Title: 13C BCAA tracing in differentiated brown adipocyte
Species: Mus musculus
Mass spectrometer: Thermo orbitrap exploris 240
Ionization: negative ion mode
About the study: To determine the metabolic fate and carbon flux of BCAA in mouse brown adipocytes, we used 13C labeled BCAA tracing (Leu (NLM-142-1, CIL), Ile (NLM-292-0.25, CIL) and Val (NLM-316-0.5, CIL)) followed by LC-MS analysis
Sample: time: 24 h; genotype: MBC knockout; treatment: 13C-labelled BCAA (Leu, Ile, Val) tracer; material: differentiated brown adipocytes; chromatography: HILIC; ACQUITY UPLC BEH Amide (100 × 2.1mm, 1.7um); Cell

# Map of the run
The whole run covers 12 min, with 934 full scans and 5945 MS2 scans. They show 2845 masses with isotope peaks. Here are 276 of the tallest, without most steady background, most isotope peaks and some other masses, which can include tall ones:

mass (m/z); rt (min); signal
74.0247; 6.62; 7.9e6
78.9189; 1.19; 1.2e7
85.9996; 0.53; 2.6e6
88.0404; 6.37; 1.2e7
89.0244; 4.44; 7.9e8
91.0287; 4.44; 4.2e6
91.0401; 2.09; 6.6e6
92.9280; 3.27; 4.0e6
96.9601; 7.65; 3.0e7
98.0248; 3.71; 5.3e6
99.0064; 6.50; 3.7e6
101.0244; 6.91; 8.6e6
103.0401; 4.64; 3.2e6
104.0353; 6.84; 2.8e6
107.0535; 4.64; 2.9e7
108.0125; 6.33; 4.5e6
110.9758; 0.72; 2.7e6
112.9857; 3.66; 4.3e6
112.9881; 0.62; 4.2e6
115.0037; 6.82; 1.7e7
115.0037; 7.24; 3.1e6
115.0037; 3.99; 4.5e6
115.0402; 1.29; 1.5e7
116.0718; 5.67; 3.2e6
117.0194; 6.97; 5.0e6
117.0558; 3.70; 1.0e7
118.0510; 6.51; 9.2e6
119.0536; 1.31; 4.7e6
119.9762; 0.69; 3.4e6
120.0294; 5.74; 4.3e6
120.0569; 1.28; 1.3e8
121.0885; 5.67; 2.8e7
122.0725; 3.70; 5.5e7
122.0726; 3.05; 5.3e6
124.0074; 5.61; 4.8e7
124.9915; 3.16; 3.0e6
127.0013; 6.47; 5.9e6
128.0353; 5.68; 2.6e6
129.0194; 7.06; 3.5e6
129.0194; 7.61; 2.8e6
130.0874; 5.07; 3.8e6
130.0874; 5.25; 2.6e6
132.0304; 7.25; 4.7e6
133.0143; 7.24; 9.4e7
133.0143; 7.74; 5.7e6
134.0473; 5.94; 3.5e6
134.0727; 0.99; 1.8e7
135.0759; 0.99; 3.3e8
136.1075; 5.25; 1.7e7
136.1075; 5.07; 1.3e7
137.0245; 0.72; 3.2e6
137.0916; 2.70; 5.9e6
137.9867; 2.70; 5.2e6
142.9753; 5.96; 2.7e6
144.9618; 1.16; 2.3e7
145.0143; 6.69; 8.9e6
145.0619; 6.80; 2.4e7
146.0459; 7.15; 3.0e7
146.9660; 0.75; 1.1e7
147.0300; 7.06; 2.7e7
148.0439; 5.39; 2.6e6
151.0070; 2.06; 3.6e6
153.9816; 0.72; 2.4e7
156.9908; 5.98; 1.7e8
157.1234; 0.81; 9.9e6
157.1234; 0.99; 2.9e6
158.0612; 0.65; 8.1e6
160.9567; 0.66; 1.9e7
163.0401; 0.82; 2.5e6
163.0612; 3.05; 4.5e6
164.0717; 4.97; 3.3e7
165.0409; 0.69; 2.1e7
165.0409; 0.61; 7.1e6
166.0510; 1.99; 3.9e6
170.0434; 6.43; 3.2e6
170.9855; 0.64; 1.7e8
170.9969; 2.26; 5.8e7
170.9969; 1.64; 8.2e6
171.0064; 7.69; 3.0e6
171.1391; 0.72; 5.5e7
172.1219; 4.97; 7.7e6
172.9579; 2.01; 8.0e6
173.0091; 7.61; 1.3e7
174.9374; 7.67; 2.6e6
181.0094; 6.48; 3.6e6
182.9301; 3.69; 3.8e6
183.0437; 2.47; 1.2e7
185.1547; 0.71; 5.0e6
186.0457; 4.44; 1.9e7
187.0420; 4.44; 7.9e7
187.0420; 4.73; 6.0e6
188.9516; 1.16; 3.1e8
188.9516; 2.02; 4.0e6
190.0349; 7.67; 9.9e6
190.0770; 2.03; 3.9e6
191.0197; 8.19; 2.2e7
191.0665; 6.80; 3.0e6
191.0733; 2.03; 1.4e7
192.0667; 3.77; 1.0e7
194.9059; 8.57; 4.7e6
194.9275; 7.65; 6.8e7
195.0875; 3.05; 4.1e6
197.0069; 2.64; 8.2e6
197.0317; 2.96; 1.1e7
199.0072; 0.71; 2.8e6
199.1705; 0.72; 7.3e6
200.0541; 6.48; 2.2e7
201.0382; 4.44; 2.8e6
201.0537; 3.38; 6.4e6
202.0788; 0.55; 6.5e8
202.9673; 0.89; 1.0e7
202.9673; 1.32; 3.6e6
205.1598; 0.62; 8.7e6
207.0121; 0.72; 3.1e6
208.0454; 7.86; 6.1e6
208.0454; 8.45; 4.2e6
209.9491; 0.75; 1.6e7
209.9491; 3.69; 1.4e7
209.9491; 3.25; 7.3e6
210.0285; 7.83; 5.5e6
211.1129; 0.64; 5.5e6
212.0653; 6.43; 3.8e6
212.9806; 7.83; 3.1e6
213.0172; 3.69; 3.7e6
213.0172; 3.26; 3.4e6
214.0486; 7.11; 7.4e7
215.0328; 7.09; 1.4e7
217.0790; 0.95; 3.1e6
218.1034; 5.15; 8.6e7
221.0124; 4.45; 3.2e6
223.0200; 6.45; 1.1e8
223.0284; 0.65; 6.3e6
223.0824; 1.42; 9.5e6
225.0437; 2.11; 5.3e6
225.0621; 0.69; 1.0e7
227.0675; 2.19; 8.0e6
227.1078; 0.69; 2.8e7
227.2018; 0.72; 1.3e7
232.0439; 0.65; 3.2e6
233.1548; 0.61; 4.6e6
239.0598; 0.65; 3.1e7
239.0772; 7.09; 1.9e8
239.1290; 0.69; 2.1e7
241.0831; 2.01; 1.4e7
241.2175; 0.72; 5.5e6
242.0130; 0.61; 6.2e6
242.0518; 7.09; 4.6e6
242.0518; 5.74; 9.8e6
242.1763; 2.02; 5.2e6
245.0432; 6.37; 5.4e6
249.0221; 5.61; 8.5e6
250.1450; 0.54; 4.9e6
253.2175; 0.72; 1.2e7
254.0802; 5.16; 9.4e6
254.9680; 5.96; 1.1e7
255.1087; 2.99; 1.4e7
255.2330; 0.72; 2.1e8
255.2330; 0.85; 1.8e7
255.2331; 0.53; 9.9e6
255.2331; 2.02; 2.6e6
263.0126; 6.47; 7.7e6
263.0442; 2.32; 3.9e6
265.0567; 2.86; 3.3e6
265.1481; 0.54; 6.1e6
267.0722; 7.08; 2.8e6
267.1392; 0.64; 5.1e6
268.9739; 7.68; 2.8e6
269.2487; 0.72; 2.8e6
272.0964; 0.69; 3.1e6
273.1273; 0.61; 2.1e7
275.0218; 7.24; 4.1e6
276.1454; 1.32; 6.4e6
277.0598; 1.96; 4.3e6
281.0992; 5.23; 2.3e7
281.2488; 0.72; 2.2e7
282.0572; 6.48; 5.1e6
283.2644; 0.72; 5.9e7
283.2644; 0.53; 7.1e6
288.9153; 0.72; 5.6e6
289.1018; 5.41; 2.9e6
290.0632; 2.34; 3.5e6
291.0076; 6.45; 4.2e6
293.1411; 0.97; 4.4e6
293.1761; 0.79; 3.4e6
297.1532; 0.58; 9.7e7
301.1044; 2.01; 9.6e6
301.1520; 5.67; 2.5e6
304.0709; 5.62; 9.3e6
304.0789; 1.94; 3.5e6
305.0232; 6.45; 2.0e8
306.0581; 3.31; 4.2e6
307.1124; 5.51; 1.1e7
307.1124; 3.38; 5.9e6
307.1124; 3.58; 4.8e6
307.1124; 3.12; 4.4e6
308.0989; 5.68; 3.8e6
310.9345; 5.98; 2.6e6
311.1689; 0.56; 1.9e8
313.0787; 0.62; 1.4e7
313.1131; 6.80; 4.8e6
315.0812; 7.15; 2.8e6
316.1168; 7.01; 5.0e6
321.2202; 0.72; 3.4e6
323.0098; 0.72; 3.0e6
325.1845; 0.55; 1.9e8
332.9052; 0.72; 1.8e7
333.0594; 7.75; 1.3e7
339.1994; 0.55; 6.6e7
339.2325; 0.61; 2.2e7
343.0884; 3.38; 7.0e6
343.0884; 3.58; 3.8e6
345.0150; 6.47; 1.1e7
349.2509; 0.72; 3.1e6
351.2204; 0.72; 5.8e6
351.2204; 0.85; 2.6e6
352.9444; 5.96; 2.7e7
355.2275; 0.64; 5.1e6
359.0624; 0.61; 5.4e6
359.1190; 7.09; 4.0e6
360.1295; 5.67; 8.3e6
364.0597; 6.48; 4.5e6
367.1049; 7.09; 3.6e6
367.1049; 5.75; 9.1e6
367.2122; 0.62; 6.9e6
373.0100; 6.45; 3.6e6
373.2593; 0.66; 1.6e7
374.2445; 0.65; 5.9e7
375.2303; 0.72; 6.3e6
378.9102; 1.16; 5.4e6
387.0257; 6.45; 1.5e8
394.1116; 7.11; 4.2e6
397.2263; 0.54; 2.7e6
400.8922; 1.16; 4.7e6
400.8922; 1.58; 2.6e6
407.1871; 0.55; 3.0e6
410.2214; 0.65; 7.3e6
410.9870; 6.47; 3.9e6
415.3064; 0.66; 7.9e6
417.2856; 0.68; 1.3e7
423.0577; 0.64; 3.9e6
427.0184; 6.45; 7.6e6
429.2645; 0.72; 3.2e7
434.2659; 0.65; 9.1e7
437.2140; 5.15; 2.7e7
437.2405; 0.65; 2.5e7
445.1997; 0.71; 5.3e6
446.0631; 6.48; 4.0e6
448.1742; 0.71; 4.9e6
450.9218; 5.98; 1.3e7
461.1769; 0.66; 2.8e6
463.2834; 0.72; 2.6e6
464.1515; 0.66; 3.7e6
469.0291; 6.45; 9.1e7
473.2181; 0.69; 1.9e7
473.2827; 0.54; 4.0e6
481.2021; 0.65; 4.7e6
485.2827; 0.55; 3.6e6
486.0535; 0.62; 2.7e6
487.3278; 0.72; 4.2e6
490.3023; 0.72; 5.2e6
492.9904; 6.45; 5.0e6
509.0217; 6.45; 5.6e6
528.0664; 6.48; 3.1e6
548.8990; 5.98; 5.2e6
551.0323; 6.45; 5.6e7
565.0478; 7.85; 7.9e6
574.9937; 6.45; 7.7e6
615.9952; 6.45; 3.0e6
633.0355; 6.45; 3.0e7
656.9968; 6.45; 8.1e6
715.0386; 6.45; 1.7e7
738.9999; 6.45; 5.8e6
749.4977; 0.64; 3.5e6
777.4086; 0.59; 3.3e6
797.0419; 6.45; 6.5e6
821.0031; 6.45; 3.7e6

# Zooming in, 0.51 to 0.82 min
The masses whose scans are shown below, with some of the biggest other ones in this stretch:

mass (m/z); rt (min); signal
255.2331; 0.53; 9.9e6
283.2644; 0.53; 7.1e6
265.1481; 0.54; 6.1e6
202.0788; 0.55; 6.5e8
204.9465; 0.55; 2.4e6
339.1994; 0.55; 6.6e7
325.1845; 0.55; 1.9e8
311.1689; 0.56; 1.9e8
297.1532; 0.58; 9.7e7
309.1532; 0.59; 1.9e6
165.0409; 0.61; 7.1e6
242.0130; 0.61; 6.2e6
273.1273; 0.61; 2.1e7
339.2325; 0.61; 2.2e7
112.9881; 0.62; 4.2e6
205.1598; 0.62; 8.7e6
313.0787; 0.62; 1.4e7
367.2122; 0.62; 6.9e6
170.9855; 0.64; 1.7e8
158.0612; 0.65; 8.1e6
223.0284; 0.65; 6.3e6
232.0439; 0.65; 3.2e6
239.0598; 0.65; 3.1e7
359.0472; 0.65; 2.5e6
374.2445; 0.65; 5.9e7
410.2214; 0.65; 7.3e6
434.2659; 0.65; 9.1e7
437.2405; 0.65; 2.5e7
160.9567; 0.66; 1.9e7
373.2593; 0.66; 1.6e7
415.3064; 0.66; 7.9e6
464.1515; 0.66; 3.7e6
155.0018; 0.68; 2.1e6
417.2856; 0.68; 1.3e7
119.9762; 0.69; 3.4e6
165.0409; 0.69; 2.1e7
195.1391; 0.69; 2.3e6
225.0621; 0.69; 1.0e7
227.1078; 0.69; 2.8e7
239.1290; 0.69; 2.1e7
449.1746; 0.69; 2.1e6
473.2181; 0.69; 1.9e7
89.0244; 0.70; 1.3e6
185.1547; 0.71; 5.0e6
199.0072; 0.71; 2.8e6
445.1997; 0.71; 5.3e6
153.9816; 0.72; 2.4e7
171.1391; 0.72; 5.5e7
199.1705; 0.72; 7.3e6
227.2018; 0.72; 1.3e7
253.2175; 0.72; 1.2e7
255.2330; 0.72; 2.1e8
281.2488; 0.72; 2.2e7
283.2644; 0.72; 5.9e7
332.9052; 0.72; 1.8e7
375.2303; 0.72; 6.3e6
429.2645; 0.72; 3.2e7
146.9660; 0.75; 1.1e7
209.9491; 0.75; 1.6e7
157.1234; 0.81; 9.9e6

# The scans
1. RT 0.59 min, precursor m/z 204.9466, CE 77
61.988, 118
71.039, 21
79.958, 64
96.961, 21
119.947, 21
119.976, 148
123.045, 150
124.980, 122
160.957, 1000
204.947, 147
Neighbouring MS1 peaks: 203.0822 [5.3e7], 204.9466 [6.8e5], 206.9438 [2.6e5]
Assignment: Ranked ion formulas (unconfirmed): C7H3Cl2O3- 0.50. Mass differences fit CO2 to 160.957.

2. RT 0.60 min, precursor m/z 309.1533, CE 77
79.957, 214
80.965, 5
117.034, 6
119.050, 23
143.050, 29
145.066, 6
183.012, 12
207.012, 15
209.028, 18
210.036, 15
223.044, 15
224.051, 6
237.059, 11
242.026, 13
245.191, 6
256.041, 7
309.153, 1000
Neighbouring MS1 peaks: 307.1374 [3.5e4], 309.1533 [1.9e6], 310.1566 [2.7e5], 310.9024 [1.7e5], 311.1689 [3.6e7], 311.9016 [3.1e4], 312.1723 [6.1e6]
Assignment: Ranked ion formulas (unconfirmed): C17H25O3S- 0.89. The first would be C17H26O3S as [M-H]-. Under C17H25O3S-: peaks explained: 237.059 C12H13O3S-, 223.044 C11H11O3S-, 209.028 C10H9O3S-, 183.012 C8H7O3S-, 143.050 C10H7O-, 119.050 C8H7O-.

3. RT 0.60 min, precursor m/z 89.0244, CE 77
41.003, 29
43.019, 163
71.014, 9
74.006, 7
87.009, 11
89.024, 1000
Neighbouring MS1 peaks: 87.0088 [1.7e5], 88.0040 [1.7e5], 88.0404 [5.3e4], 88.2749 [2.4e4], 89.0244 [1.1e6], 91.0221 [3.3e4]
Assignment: Ion formula C3H5O3-; adduct and structure open. Confidence 1.00.
Peak formulas, by exact mass: 41.003 C2HO- (CH4O2 lost) | 43.019 C2H3O- (CH2O2 lost) | 71.014 C3H3O2- (H2O lost) | 89.024 C3H5O3- precursor

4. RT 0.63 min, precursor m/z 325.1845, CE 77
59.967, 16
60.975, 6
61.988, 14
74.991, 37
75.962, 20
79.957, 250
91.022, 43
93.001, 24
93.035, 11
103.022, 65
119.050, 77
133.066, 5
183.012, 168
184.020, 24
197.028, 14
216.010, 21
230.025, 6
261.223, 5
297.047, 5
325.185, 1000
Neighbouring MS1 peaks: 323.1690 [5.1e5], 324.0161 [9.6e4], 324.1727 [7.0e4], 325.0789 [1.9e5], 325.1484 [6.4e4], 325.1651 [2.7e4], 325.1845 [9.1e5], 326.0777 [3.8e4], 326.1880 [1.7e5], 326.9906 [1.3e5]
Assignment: Ion formula C18H29O3S-; adduct and structure open. Confidence 1.00.
Peak formulas, by exact mass: 74.991 C2H3OS- | 91.022 C3H7OS- | 93.001 C2H5O2S- | 93.035 C6H5O- | 103.022 C4H7OS- | 119.050 C8H7O- | 183.012 C8H7O3S- | 197.028 C9H9O3S- | 325.185 C18H29O3S- precursor

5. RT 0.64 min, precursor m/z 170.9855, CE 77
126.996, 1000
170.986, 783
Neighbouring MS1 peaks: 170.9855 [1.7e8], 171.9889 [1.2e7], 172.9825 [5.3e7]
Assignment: Likely formula C7H5ClO3 ([M-H]-, ion C7H4ClO3-). This scan alone may not settle the call. Confidence 0.93.
Peak formulas, by exact mass: 126.996 C6H4ClO- (CO2 lost) | 170.986 C7H4ClO3- precursor
Structure candidates for C7H5ClO3 [M-H]-, most likely first: 5-chlorosalicylic acid, O=C(O)c1cc(Cl)ccc1O, p=27% | 4-Chlorosalicylic acid, O=C(O)c1ccc(Cl)cc1O, p=5% | 3-chloro-2-hydroxybenzoic acid, O=C(O)c1cccc(Cl)c1O, p=5% | other, p=63%

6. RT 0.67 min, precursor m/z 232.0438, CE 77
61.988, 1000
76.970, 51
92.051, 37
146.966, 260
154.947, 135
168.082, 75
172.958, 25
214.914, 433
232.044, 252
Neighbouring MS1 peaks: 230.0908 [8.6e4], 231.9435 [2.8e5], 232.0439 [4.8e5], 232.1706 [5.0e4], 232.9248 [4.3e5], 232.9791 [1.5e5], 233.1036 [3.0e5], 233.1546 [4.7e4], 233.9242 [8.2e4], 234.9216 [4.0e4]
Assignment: Likely inorganic or metal-containing ion. Confidence 0.65.

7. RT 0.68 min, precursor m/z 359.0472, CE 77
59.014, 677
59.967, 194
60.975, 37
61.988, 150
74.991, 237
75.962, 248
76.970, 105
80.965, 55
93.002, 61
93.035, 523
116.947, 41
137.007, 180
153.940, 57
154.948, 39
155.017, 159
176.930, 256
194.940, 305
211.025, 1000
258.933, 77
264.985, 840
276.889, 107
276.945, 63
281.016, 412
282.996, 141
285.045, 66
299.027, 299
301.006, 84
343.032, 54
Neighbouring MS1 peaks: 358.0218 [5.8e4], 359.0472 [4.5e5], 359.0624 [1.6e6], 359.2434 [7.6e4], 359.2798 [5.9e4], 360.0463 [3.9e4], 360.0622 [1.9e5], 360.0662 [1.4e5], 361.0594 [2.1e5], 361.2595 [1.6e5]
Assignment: Ranked ion formulas (unconfirmed): C14H16ClN2O5S- 0.41. By mass alone: 93.035 C6H5O-, 59.014 C2H3O2-. Possible markers: 93.035 (phenolate). The spectrum may be mixed.

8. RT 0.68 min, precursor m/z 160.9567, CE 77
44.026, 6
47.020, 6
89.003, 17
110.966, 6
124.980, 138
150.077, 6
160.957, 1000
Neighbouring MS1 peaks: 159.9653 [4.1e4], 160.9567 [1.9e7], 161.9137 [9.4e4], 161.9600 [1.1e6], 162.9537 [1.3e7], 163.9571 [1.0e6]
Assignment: Tentatively 2,5-Dichlorophenol, Oc1cc(Cl)ccc1Cl (C6H4Cl2O, [M-H]-). Confidence 0.53.
Structure candidates for C6H4Cl2O [M-H]-, most likely first: 2,5-Dichlorophenol, Oc1cc(Cl)ccc1Cl, p=53% | 2,4-Dichlorophenol, Oc1ccc(Cl)cc1Cl, p=12% | 3,4-Dichlorophenol, Oc1ccc(Cl)c(Cl)c1, p=8% | other, p=27%

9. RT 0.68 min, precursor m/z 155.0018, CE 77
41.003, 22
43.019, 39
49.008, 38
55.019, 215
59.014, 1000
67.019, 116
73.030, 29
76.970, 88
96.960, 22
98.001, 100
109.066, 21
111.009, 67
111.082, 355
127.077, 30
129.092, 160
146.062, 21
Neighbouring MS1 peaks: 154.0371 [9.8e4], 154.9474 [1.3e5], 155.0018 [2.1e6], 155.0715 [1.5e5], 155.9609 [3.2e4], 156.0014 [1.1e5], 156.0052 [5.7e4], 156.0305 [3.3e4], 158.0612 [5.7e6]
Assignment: By mass alone: 67.019 C4H3O-, 59.014 C2H3O2-.

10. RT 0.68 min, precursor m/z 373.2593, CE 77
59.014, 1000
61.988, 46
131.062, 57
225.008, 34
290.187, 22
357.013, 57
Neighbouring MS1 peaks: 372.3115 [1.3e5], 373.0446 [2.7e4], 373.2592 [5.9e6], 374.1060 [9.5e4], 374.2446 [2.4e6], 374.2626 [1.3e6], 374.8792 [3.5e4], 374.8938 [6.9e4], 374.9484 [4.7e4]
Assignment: Ranked ion formulas (unconfirmed): C20H37O6- 0.87. The first would be C20H38O6 as [M-H]-. By mass alone: 59.014 C2H3O2-.

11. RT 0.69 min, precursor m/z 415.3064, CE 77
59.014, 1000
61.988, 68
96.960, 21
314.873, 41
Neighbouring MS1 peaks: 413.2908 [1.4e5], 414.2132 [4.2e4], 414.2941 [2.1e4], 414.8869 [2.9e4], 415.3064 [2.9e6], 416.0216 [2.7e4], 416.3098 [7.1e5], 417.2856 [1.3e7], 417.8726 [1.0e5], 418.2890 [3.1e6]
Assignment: Ion formula probably C23H43O6-. Confidence 0.89.
Peak formulas, by exact mass: 59.014 C2H3O2-

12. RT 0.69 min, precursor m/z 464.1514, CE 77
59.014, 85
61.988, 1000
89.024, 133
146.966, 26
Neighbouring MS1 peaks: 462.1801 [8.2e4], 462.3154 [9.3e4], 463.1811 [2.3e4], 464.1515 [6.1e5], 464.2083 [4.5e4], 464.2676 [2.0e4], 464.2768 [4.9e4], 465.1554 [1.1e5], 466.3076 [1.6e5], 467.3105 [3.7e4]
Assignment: Ranked ion formulas (unconfirmed): C17H26N3O12- 0.18. By mass alone: 89.024 C3H5O3-, 59.014 C2H3O2-.

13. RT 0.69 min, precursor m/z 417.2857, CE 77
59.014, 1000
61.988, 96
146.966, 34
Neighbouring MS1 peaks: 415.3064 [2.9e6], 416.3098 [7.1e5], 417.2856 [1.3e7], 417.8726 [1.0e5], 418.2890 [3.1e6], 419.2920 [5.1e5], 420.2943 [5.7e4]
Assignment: Ranked ion formulas (unconfirmed): C22H41O7- 0.71. By mass alone: 59.014 C2H3O2-.

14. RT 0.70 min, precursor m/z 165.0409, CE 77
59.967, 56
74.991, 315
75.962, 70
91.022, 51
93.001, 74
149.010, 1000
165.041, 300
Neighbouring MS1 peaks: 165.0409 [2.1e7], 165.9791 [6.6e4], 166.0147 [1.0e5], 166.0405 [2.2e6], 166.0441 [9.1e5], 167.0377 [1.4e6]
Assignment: Ion formula probably C5H9O6-. Another ion of the same compound would help confirm this. Confidence 0.50.
Peak formulas, by exact mass: 149.010 C4H5O6- (CH4 lost) | 165.041 C5H9O6- precursor

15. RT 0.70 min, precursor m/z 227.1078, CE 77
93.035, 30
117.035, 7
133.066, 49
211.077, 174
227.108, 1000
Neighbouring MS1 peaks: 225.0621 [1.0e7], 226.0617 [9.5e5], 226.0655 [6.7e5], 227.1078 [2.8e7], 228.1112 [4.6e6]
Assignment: Likely Bisphenol A, CC(C)(c1ccc(O)cc1)c1ccc(O)cc1 (C15H16O2, [M-H]-). Confidence 0.80.
Peak formulas, by exact mass: 93.035 C6H5O- (*c1ccc(O)cc1) | 117.035 C8H5O- | 133.066 C9H9O- (*C(C)(C)c1ccc(O)cc1) | 211.077 C14H11O2- (CH4 lost) | 227.108 C15H15O2- precursor
Structure candidates for C15H16O2 [M-H]-, most likely first: Bisphenol A, CC(C)(c1ccc(O)cc1)c1ccc(O)cc1, p=80% | other, p=20%

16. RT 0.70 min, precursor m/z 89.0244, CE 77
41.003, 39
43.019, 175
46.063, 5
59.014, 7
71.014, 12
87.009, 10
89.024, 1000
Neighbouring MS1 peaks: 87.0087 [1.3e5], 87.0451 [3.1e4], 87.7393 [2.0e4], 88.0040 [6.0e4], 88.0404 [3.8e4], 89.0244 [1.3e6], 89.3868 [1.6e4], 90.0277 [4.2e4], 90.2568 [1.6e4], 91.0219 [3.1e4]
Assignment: Ion formula C3H5O3-; adduct and structure open. Confidence 1.00.
Peak formulas, by exact mass: 41.003 C2HO- (CH4O2 lost) | 43.019 C2H3O- (CH2O2 lost) | 59.014 C2H3O2- (CH2O lost) | 71.014 C3H3O2- (H2O lost) | 89.024 C3H5O3- precursor

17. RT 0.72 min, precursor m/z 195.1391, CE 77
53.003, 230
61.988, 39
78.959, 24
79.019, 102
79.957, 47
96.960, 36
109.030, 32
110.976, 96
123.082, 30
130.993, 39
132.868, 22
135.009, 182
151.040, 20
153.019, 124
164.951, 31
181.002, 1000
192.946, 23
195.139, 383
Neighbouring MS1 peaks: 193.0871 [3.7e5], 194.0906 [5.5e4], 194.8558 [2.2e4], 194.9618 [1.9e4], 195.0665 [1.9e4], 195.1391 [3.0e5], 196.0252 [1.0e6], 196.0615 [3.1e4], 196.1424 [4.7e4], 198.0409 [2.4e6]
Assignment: Likely formula C12H20O2 ([M-H]-, ion C12H19O2-). Much of the strong signal is not assigned to this ion.

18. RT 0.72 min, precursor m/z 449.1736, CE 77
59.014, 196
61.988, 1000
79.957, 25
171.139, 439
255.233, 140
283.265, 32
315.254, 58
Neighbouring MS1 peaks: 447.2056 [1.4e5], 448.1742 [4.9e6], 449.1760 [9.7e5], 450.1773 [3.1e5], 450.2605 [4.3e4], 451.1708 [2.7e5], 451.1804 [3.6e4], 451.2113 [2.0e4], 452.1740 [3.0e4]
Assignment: By mass alone: 171.139 C10H19O2-, 59.014 C2H3O2-.

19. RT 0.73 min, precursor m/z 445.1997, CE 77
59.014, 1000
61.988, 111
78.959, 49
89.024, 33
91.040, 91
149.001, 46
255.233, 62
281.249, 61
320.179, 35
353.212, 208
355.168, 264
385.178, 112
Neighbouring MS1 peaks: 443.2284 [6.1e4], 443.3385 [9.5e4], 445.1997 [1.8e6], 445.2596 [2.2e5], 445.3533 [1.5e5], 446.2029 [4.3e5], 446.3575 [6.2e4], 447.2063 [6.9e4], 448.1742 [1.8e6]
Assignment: Mass differences fit C2H4O2 to 385.178. By mass alone: 91.040 C3H7O3-, 59.014 C2H3O2-.

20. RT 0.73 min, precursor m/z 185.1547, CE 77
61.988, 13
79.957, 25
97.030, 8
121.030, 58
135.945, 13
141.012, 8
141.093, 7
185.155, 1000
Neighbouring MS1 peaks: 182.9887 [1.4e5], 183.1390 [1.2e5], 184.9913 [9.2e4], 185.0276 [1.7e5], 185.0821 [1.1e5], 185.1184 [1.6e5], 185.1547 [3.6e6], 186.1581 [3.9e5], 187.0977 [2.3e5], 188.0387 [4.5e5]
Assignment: Ion formula C11H21O2-; adduct and structure open.

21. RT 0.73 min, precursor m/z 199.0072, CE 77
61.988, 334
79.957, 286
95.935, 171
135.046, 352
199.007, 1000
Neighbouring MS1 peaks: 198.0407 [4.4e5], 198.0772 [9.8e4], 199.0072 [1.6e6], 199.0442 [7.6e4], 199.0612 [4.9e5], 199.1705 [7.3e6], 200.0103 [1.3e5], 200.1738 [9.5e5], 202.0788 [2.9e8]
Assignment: Ion formula C8H7O4S-; adduct and structure open. This scan alone may not settle the call. Confidence 0.95. The spectrum may be mixed.
Peak formulas, by exact mass: 135.046 C8H7O2- (O2S lost) | 199.007 C8H7O4S- precursor

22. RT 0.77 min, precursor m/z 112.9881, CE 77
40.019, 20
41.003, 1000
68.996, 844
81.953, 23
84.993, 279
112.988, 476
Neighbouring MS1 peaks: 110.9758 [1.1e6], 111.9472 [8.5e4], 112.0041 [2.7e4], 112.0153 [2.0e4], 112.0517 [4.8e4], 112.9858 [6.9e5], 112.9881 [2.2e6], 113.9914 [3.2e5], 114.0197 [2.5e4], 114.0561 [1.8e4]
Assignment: Likely formula C4H2O4 ([M-H]-, ion C4HO4-). Confidence 0.99.
Peak formulas, by exact mass: 41.003 C2HO- (C2O3 lost) | 84.993 C3HO3- (CO lost) | 112.988 C4HO4- precursor
Structure candidates for C4H2O4 [M-H]-, most likely first: 1,4-dioxine-2,3-dione, O=c1occoc1=O, p=12% | O=C1C=C(O)OC1=O (in silico), p=9% | 4-hydroxyfuran-2,3-dione, O=C1OC=C(O)C1=O, p=9% | other, p=70%

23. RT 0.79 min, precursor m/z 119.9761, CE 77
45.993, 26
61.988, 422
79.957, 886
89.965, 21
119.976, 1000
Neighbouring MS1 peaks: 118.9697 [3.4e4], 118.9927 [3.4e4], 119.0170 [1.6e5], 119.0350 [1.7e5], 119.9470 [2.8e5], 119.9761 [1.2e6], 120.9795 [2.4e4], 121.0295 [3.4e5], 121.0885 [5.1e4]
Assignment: Ion formula C2H2NO3S-; adduct and structure open. Confidence 0.99.

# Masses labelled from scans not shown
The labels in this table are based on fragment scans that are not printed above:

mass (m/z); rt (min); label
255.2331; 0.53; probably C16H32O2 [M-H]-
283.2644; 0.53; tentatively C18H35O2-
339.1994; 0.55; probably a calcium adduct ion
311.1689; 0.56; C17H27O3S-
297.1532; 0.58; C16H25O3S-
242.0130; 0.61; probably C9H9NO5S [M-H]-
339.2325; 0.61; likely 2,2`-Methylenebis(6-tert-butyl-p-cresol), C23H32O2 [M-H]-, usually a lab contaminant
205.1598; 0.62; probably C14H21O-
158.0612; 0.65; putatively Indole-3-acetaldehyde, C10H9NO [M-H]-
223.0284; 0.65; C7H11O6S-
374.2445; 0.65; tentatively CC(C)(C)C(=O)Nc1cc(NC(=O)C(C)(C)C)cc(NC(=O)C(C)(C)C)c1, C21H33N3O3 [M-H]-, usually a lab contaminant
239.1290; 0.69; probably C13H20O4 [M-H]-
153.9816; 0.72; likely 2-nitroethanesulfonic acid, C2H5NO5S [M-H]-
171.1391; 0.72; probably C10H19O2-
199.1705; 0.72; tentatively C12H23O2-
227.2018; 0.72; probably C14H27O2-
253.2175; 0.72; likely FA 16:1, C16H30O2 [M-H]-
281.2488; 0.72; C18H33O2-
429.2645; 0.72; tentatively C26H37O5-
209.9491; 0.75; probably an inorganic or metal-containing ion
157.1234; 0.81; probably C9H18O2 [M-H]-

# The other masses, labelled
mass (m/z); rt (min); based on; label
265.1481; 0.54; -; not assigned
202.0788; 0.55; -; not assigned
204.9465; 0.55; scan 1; not assigned
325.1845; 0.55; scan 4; C18H29O3S-
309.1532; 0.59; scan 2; not assigned
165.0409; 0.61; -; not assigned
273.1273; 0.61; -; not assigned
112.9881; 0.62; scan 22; probably C4H2O4 [M-H]-
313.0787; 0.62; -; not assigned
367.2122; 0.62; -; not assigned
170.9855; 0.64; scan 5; probably C7H5ClO3 [M-H]-
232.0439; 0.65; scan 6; probably an inorganic or metal-containing ion
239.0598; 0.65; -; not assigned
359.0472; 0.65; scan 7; not assigned
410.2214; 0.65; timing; probably [M+Cl]- of the molecule that gives 374.2445 (C21H33N3O3), usually a lab contaminant
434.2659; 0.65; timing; probably [M+CH3COO]- of the molecule that gives 374.2445 (C21H33N3O3), usually a lab contaminant
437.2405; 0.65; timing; probably [M+NO3]- of the molecule that gives 374.2445 (C21H33N3O3), usually a lab contaminant
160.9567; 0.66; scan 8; tentatively 2,5-Dichlorophenol, C6H4Cl2O [M-H]-
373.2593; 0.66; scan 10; not assigned
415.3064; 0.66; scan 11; tentatively C23H43O6-
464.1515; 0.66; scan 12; not assigned
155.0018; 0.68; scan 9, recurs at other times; not assigned (perhaps background, or a peak's tail)
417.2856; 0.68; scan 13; not assigned
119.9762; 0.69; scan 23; C2H2NO3S-
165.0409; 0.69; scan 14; tentatively C5H9O6-
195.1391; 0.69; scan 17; probably C12H20O2 [M-H]- (the spectrum may be mixed)
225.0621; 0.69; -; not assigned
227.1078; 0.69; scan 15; likely Bisphenol A, C15H16O2 [M-H]-
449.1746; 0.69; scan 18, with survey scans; probably an isotope peak of 448.1742
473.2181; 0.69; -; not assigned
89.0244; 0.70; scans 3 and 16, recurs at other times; C3H5O3- (perhaps background, or a peak's tail)
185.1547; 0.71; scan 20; probably C11H21O2-
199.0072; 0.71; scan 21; probably C8H7O4S- (the spectrum may be mixed)
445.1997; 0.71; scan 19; not assigned
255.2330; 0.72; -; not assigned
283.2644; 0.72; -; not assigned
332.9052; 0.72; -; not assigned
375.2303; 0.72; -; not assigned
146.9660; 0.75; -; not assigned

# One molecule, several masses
- At 0.65 min, 4 masses probably come from one molecule, tentatively CC(C)(C)C(=O)Nc1cc(NC(=O)C(C)(C)C)cc(NC(=O)C(C)(C)C)c1 (C21H33N3O3), usually a lab contaminant: 374.2445 [M-H]-, 434.2659 [M+CH3COO]-, 410.2214 [M+Cl]- and 437.2405 [M+NO3]-.